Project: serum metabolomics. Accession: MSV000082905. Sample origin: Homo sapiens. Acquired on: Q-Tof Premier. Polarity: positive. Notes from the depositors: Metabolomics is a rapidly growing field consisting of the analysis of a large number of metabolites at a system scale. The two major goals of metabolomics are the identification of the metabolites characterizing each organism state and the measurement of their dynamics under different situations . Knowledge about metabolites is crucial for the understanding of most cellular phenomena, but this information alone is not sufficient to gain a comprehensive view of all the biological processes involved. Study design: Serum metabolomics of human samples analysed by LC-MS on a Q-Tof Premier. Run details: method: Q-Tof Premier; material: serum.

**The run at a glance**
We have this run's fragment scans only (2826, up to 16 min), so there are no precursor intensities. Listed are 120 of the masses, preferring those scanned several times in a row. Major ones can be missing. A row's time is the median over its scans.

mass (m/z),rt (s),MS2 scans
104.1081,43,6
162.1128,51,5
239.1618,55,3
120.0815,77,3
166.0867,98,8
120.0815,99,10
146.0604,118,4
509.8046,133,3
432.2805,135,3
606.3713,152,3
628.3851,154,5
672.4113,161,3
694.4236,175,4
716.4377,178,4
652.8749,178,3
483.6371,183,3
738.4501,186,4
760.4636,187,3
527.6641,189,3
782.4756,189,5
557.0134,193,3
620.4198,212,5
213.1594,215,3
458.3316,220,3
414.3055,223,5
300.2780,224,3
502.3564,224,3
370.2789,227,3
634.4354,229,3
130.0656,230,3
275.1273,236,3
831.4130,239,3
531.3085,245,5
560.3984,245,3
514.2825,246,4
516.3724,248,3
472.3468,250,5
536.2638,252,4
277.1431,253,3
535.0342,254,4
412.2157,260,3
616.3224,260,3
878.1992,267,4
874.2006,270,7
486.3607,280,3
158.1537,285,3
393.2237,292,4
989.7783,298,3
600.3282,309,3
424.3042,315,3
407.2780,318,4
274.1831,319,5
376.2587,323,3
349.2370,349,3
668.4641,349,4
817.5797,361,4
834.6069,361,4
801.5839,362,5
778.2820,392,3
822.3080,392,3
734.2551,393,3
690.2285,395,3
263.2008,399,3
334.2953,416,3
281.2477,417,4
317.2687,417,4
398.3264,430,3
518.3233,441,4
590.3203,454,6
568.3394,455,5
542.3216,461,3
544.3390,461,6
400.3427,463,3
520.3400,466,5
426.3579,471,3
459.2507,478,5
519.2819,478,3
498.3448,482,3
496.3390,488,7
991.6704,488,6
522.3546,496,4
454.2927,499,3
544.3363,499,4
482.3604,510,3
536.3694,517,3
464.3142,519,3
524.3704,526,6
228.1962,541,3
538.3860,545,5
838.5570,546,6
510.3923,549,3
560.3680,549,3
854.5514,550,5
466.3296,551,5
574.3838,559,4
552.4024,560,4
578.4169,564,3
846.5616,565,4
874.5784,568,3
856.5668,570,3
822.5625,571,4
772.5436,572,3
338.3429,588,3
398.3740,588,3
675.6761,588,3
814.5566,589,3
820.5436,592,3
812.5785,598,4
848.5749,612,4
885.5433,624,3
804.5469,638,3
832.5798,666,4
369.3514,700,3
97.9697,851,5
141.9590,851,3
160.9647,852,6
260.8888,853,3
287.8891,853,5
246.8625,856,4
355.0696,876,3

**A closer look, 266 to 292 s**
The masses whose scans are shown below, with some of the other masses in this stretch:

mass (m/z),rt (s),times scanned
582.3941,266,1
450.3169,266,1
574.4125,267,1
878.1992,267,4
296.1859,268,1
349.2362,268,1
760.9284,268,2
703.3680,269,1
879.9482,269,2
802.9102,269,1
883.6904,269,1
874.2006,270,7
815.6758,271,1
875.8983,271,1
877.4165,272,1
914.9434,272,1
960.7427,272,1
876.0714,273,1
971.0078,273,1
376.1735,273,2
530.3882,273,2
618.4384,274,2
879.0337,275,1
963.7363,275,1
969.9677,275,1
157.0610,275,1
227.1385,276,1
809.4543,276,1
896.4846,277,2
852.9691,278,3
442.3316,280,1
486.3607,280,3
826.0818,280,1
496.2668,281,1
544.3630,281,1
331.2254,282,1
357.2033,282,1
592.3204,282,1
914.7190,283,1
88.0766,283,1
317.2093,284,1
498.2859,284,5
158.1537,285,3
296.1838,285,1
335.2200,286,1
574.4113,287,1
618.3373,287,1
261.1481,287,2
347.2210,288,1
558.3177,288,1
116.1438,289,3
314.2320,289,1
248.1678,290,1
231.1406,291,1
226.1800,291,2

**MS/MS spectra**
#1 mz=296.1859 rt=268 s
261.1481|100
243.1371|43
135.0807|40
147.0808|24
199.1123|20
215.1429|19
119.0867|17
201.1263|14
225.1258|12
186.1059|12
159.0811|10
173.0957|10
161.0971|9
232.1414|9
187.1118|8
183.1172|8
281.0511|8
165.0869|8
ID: Ion formula probably C16H26NO4+.
Annotated peaks:
  119.0867: C9H11+
  135.0807: C9H11O+
  147.0808: C10H11O+
  159.0811: C11H11O+
  161.0971: C11H13O+
  183.1172: C14H15+
  187.1118: C13H15O+
  199.1123: C14H15O+
  215.1429: C15H19O+
  243.1371: C16H19O2+
  261.1481: C16H21O3+

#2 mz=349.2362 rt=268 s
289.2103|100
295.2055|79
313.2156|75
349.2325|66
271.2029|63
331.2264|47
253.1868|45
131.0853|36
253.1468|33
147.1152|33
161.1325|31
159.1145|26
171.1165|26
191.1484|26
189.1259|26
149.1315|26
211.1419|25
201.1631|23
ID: Losses from the precursor: H2O to 331.2264, 2 H2O to 313.2156, 3 H2O to 295.2055. No formula scored well. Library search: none.

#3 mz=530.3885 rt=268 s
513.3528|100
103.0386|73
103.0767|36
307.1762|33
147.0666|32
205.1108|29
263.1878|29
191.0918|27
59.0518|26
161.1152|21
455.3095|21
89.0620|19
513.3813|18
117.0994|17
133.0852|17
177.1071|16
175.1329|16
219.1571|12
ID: Ion formula probably C25H56NO10+. This spectrum alone may not be enough to confirm it.
Annotated peaks:
  103.0386: C4H7O3+
  103.0767: C5H11O2+
  133.0852: C6H13O3+
  147.0666: C6H11O4+
  175.1329: C9H19O3+
  191.0918: C8H15O5+
  263.1878: C13H27O5+

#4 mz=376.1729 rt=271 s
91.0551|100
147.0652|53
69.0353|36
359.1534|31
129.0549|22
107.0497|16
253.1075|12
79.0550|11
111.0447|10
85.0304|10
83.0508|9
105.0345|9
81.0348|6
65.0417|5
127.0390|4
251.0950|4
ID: Ion C20H26NO6+, likely [M+NH4]+ of C20H22O6; structure open.
Possible structures for C20H22O6 [M+NH4]+ (probability):
  OCC(O)C1OC(c2ccccc2)OC2COC(c3ccccc3)OC21, p=0.15
  OCC1OC(c2ccccc2)OC2C(CO)OC(c3ccccc3)OC12, p=0.09
  OCC1OC(c2ccccc2)OCC(O)C2OC(c3ccccc3)OC12, p=0.06
  OC1COC(c2ccccc2)OCC2OC(c3ccccc3)OC2C1O, p=0.05
  OC1COC(c2ccccc2)OC(C2COC(c3ccccc3)O2)C1O, p=0.05
  none of these, p=0.60
Annotated peaks:
  79.0550: C6H7+
  81.0348: C5H5O+
  83.0508: C5H7O+
  91.0551: C7H7+
  105.0345: C7H5O+
  107.0497: C7H7O+
  111.0447: C6H7O2+
  127.0390: C6H7O3+
  129.0549: C6H9O3+
  147.0652: C6H11O4+
  253.1075: C13H17O5+
  359.1534: C20H23O6+

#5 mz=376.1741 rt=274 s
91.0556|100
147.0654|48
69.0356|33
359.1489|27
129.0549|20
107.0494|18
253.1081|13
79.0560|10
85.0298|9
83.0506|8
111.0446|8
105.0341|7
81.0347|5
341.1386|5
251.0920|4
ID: Ion C20H26NO6+, likely [M+NH4]+ of C20H22O6; structure open.
Possible structures for C20H22O6 [M+NH4]+ (probability):
  OCC(O)C1OC(c2ccccc2)OC2COC(c3ccccc3)OC21, p=0.15
  OCC1OC(c2ccccc2)OC2C(CO)OC(c3ccccc3)OC12, p=0.09
  OCC1OC(c2ccccc2)OCC(O)C2OC(c3ccccc3)OC12, p=0.06
  OC1COC(c2ccccc2)OCC2OC(c3ccccc3)OC2C1O, p=0.05
  OC1COC(c2ccccc2)OC(C2COC(c3ccccc3)O2)C1O, p=0.05
  none of these, p=0.60
Annotated peaks:
  81.0347: C5H5O+
  83.0506: C5H7O+
  85.0298: C4H5O2+
  91.0556: C7H7+
  105.0341: C7H5O+
  107.0494: C7H7O+
  111.0446: C6H7O2+
  129.0549: C6H9O3+
  147.0654: C6H11O4+
  251.0920: C13H15O5+
  253.1081: C13H17O5+
  341.1386: C20H21O5+
  359.1489: C20H23O6+

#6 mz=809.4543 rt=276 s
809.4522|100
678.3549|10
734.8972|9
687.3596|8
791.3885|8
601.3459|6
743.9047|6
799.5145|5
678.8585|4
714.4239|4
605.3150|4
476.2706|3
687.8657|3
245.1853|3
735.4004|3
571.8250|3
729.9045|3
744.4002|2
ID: No formula scored well. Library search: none.

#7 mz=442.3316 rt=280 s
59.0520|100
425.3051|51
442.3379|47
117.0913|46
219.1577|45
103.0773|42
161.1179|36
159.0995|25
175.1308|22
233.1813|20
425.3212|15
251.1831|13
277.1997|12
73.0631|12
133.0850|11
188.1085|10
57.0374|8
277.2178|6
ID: Losses from the precursor: NH3 to 425.3051. No formula scored well. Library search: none.

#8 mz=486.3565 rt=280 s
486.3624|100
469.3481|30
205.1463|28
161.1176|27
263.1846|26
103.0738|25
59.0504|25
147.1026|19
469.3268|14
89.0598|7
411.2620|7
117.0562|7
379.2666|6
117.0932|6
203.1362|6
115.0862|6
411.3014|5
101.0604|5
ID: By mass alone: 115.0862 C5H11N2O+, 89.0598 C4H9O2+, 59.0504 C3H7O+. No formula scored well. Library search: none.

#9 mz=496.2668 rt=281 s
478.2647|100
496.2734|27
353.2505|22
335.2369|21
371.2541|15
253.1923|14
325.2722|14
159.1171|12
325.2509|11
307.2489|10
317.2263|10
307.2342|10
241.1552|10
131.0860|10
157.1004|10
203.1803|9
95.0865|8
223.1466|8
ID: By mass alone: 131.0860 C10H11+, 95.0865 C7H11+. No formula scored well. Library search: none.

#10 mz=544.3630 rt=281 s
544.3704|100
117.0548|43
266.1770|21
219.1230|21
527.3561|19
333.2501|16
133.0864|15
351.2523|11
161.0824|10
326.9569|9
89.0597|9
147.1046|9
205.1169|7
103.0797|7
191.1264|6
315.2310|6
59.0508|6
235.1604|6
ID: By mass alone: 117.0548 C5H9O3+, 89.0597 C4H9O2+, 59.0508 C3H7O+. No formula scored well. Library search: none.

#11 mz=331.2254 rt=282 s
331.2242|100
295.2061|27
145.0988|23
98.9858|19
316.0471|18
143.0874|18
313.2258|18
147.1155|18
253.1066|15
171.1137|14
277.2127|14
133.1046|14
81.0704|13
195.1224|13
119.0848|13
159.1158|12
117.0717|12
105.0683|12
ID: Losses from the precursor: 2 H2O to 295.2061. By mass alone: 81.0704 C6H9+. No formula scored well. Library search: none.

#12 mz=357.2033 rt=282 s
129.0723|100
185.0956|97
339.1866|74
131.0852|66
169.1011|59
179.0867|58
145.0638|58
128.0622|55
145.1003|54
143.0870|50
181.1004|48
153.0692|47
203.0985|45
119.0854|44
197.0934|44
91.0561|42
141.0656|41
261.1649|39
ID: The ion is C20H30NaO4+. This ion alone may not settle the call.
Annotated peaks:
  119.0854: C9H11+
  131.0852: C10H11+
  143.0870: C11H11+
  145.0638: C8H10NaO+
  169.1011: C13H13+
  179.0867: C14H11+
  197.0934: C12H14NaO+
  261.1649: C20H21+

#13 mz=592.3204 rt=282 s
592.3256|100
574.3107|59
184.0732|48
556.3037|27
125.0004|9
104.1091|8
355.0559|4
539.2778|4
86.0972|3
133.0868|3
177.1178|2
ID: Ion C28H51NO10P+, likely [M+H]+ of C28H50NO10P; structure open. Likely class: Fatty Acyls.
Possible structures for C28H50NO10P [M+H]+ (probability):
  2-(prostaglandin E2)-glycero-3-phosphocholine, CCCCCC(O)C=CC1C(O)CC(=O)C1CC=CCCCC(=O)OC(CO)COP(=O)([O-])OCC[N+](C)(C)C, p=0.21
  2-(prostaglandin H2)-glycero-3-phosphocholine, CCCCCC(O)C=CC1C2CC(OO2)C1CC=CCCCC(=O)OC(CO)COP(=O)([O-])OCC[N+](C)(C)C, p=0.15
  none of these, p=0.64
Annotated peaks:
  86.0972: C5H12N+
  125.0004: C2H6O4P+
  133.0868: C6H13O3+
  184.0732: C5H15NO4P+
  539.2778: C28H44O8P+
  556.3037: C28H47NO8P+
  592.3256: C28H51NO10P+ (precursor)

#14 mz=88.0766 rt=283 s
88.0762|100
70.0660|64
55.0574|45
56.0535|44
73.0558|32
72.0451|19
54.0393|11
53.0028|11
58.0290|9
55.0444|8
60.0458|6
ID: Losses from the precursor: H2O to 70.0660. By mass alone: 72.0451 C3H6NO+, 70.0660 C4H8N+, 60.0458 C2H6NO+, 58.0290 C2H4NO+. No formula scored well. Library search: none.

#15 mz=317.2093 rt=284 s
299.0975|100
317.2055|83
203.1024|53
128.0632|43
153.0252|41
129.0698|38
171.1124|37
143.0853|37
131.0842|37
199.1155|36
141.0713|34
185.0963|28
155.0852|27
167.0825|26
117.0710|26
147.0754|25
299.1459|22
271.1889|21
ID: Ion C20H29O3+, likely [M+H]+ of C20H28O3; structure open.

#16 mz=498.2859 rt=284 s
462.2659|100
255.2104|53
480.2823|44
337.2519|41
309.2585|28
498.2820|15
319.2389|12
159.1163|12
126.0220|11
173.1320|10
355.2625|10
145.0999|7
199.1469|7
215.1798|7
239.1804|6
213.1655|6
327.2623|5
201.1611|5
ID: Ion formula probably C26H44NO6S+. Likely class: Steroids and steroid derivatives.
Annotated peaks:
  126.0220: C2H8NO3S+
  159.1163: C12H15+
  173.1320: C13H17+
  213.1655: C16H21+
  215.1798: C16H23+
  239.1804: C18H23+
  255.2104: C19H27+
  309.2585: C23H33+
  337.2519: C24H33O+
  355.2625: C24H35O2+
  462.2659: C26H40NO4S+
  480.2823: C26H42NO5S+

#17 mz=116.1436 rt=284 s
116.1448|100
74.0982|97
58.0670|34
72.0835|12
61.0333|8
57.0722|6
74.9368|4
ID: Ion formula probably C7H18N+. Some main peaks are unassigned, so the spectrum may be mixed.

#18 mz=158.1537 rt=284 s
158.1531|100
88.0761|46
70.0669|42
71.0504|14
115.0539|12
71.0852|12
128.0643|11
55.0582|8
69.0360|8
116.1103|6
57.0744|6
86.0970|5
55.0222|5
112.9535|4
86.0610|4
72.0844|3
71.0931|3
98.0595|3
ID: The ion is C9H20NO+. This scan alone may not settle the call.

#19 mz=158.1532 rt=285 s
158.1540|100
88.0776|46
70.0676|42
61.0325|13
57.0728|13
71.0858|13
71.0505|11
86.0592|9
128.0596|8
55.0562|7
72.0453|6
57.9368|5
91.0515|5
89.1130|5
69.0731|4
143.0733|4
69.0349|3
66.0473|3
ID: The ion is C9H20NO+. This scan alone may not settle the call.

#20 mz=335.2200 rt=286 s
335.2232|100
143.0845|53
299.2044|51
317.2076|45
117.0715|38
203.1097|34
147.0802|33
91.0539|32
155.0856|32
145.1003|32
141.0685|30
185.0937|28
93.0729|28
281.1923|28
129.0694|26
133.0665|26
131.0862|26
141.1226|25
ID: The ion is C20H31O4+.

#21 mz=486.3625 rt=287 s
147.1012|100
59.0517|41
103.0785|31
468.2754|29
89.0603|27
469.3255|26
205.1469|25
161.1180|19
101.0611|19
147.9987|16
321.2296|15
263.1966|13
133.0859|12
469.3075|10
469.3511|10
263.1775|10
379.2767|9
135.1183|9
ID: By mass alone: 135.1183 C10H15+, 101.0611 C5H9O2+, 89.0603 C4H9O2+. No formula scored well. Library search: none.

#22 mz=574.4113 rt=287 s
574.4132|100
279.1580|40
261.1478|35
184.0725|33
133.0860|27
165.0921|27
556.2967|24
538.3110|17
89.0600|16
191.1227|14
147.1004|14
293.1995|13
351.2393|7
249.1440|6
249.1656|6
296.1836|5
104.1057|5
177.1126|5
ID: By mass alone: 89.0600 C4H9O2+. No formula scored well. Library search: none.

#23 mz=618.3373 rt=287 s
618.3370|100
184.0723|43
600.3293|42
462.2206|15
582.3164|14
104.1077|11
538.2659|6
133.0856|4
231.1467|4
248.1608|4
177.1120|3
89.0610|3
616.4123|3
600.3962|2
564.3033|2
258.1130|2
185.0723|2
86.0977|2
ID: A weak lead: PC 22:4;O2, C30H52NO10P, [M+H]+.
Annotated peaks:
  86.0977: C5H12N+
  89.0610: C4H9O2+
  104.1077: C5H14NO+
  133.0856: C6H13O3+
  177.1120: C8H17O4+
  582.3164: C30H49NO8P+
  600.3293: C30H51NO9P+
  618.3370: C30H53NO10P+ (precursor)

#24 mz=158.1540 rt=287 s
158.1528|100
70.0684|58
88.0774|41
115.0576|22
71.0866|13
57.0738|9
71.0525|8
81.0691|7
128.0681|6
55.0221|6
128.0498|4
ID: By mass alone: 88.0774 C4H10NO+, 71.0866 C5H11+. No formula scored well. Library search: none.

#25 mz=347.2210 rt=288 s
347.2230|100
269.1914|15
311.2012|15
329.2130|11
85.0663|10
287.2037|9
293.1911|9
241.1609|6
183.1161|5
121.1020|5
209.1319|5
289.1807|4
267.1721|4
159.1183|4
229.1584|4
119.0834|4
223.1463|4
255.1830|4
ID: Ion C21H31O4+, likely [M+H]+ of C21H30O4; structure open.
Possible structures for C21H30O4 [M+H]+ (probability):
  21-Deoxycortisol, CC(=O)C1(O)CCC2C3CCC4=CC(=O)CCC4(C)C3C(O)CC21C, p=0.22
  none of these, p=0.78
Annotated peaks:
  85.0663: C5H9O+
  121.1020: C9H13+
  159.1183: C12H15+
  183.1161: C14H15+
  229.1584: C16H21O+
  241.1609: C17H21O+
  269.1914: C19H25O+
  287.2037: C19H27O2+
  289.1807: C18H25O3+
  293.1911: C21H25O+
  311.2012: C21H27O2+
  329.2130: C21H29O3+
  347.2230: C21H31O4+ (precursor)

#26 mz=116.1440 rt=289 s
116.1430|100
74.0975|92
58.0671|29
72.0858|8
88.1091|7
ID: Ion C7H18N+, likely [M+H]+ of C7H17N; structure open. Likely class: Organonitrogen compounds.
Possible structures (probability):
  CCCN(CC)CC as [M+H]+, p=0.20
  ethyl-dimethyl-propylazanium, CCC[N+](C)(C)CC as [M]+, p=0.04
  methanidyl(dipropyl)azanium, [CH2-][NH+](CCC)CCC as [M+H]+, p=0.04
  none of these, p=0.72
Annotated peaks:
  74.0975: C4H12N+
  116.1430: C7H18N+ (precursor)

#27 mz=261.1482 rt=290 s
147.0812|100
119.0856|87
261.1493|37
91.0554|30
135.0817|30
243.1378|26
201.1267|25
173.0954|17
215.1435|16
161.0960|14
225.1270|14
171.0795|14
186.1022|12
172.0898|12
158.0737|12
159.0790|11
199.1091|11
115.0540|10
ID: The ion is C16H21O3+.
Annotated peaks:
  91.0554: C7H7+
  115.0540: C9H7+
  119.0856: C9H11+
  135.0817: C9H11O+
  147.0812: C10H11O+
  161.0960: C11H13O+
  173.0954: C12H13O+
  201.1267: C14H17O+
  215.1435: C15H19O+
  225.1270: C16H17O+
  243.1378: C16H19O2+
  261.1493: C16H21O3+ (precursor)

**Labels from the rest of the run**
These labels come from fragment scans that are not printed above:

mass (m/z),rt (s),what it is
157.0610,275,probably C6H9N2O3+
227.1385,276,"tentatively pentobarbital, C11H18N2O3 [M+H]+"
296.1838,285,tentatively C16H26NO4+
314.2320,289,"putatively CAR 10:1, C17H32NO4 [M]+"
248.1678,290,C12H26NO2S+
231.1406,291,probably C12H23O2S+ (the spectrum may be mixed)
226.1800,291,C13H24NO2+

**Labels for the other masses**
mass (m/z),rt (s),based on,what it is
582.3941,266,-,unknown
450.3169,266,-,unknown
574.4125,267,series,"probably an ethoxylated polymer, one of a series with steps of C2H4O"
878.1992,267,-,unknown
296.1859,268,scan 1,tentatively C16H26NO4+
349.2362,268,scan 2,unknown
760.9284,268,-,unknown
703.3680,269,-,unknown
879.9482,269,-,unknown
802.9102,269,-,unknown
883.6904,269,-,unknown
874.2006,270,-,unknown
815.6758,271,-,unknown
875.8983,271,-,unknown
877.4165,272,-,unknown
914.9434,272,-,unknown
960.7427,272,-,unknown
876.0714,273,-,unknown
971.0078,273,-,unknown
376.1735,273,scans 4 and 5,probably C20H22O6 [M+NH4]+
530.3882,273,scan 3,"tentatively C25H56NO10+, in a PEG-type series, so probably a contaminant"
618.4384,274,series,"probably an ethoxylated polymer, one of a series with steps of C2H4O"
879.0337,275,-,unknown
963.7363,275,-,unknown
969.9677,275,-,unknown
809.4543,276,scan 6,unknown
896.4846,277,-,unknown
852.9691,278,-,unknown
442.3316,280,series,"probably an ethoxylated polymer, one of a series with steps of C2H4O"
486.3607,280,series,"probably an ethoxylated polymer, one of a series with steps of C2H4O"
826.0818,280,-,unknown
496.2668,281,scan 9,unknown
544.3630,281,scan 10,unknown
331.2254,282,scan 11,unknown
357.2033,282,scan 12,probably C20H30NaO4+
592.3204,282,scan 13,probably C28H50NO10P [M+H]+
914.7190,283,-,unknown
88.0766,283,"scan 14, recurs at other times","unknown (perhaps background, or a peak's tail)"
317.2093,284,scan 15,probably C20H28O3 [M+H]+
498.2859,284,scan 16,tentatively C26H44NO6S+
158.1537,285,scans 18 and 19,probably C9H20NO+
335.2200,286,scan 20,probably C20H31O4+
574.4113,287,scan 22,unknown
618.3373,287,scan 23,"tentatively PC 22:4;O2, C30H52NO10P [M+H]+"
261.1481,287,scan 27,C16H21O3+
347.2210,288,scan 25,probably C21H30O4 [M+H]+
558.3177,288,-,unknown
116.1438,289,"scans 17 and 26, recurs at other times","probably C7H17N [M+H]+ (perhaps background, or a peak's tail)"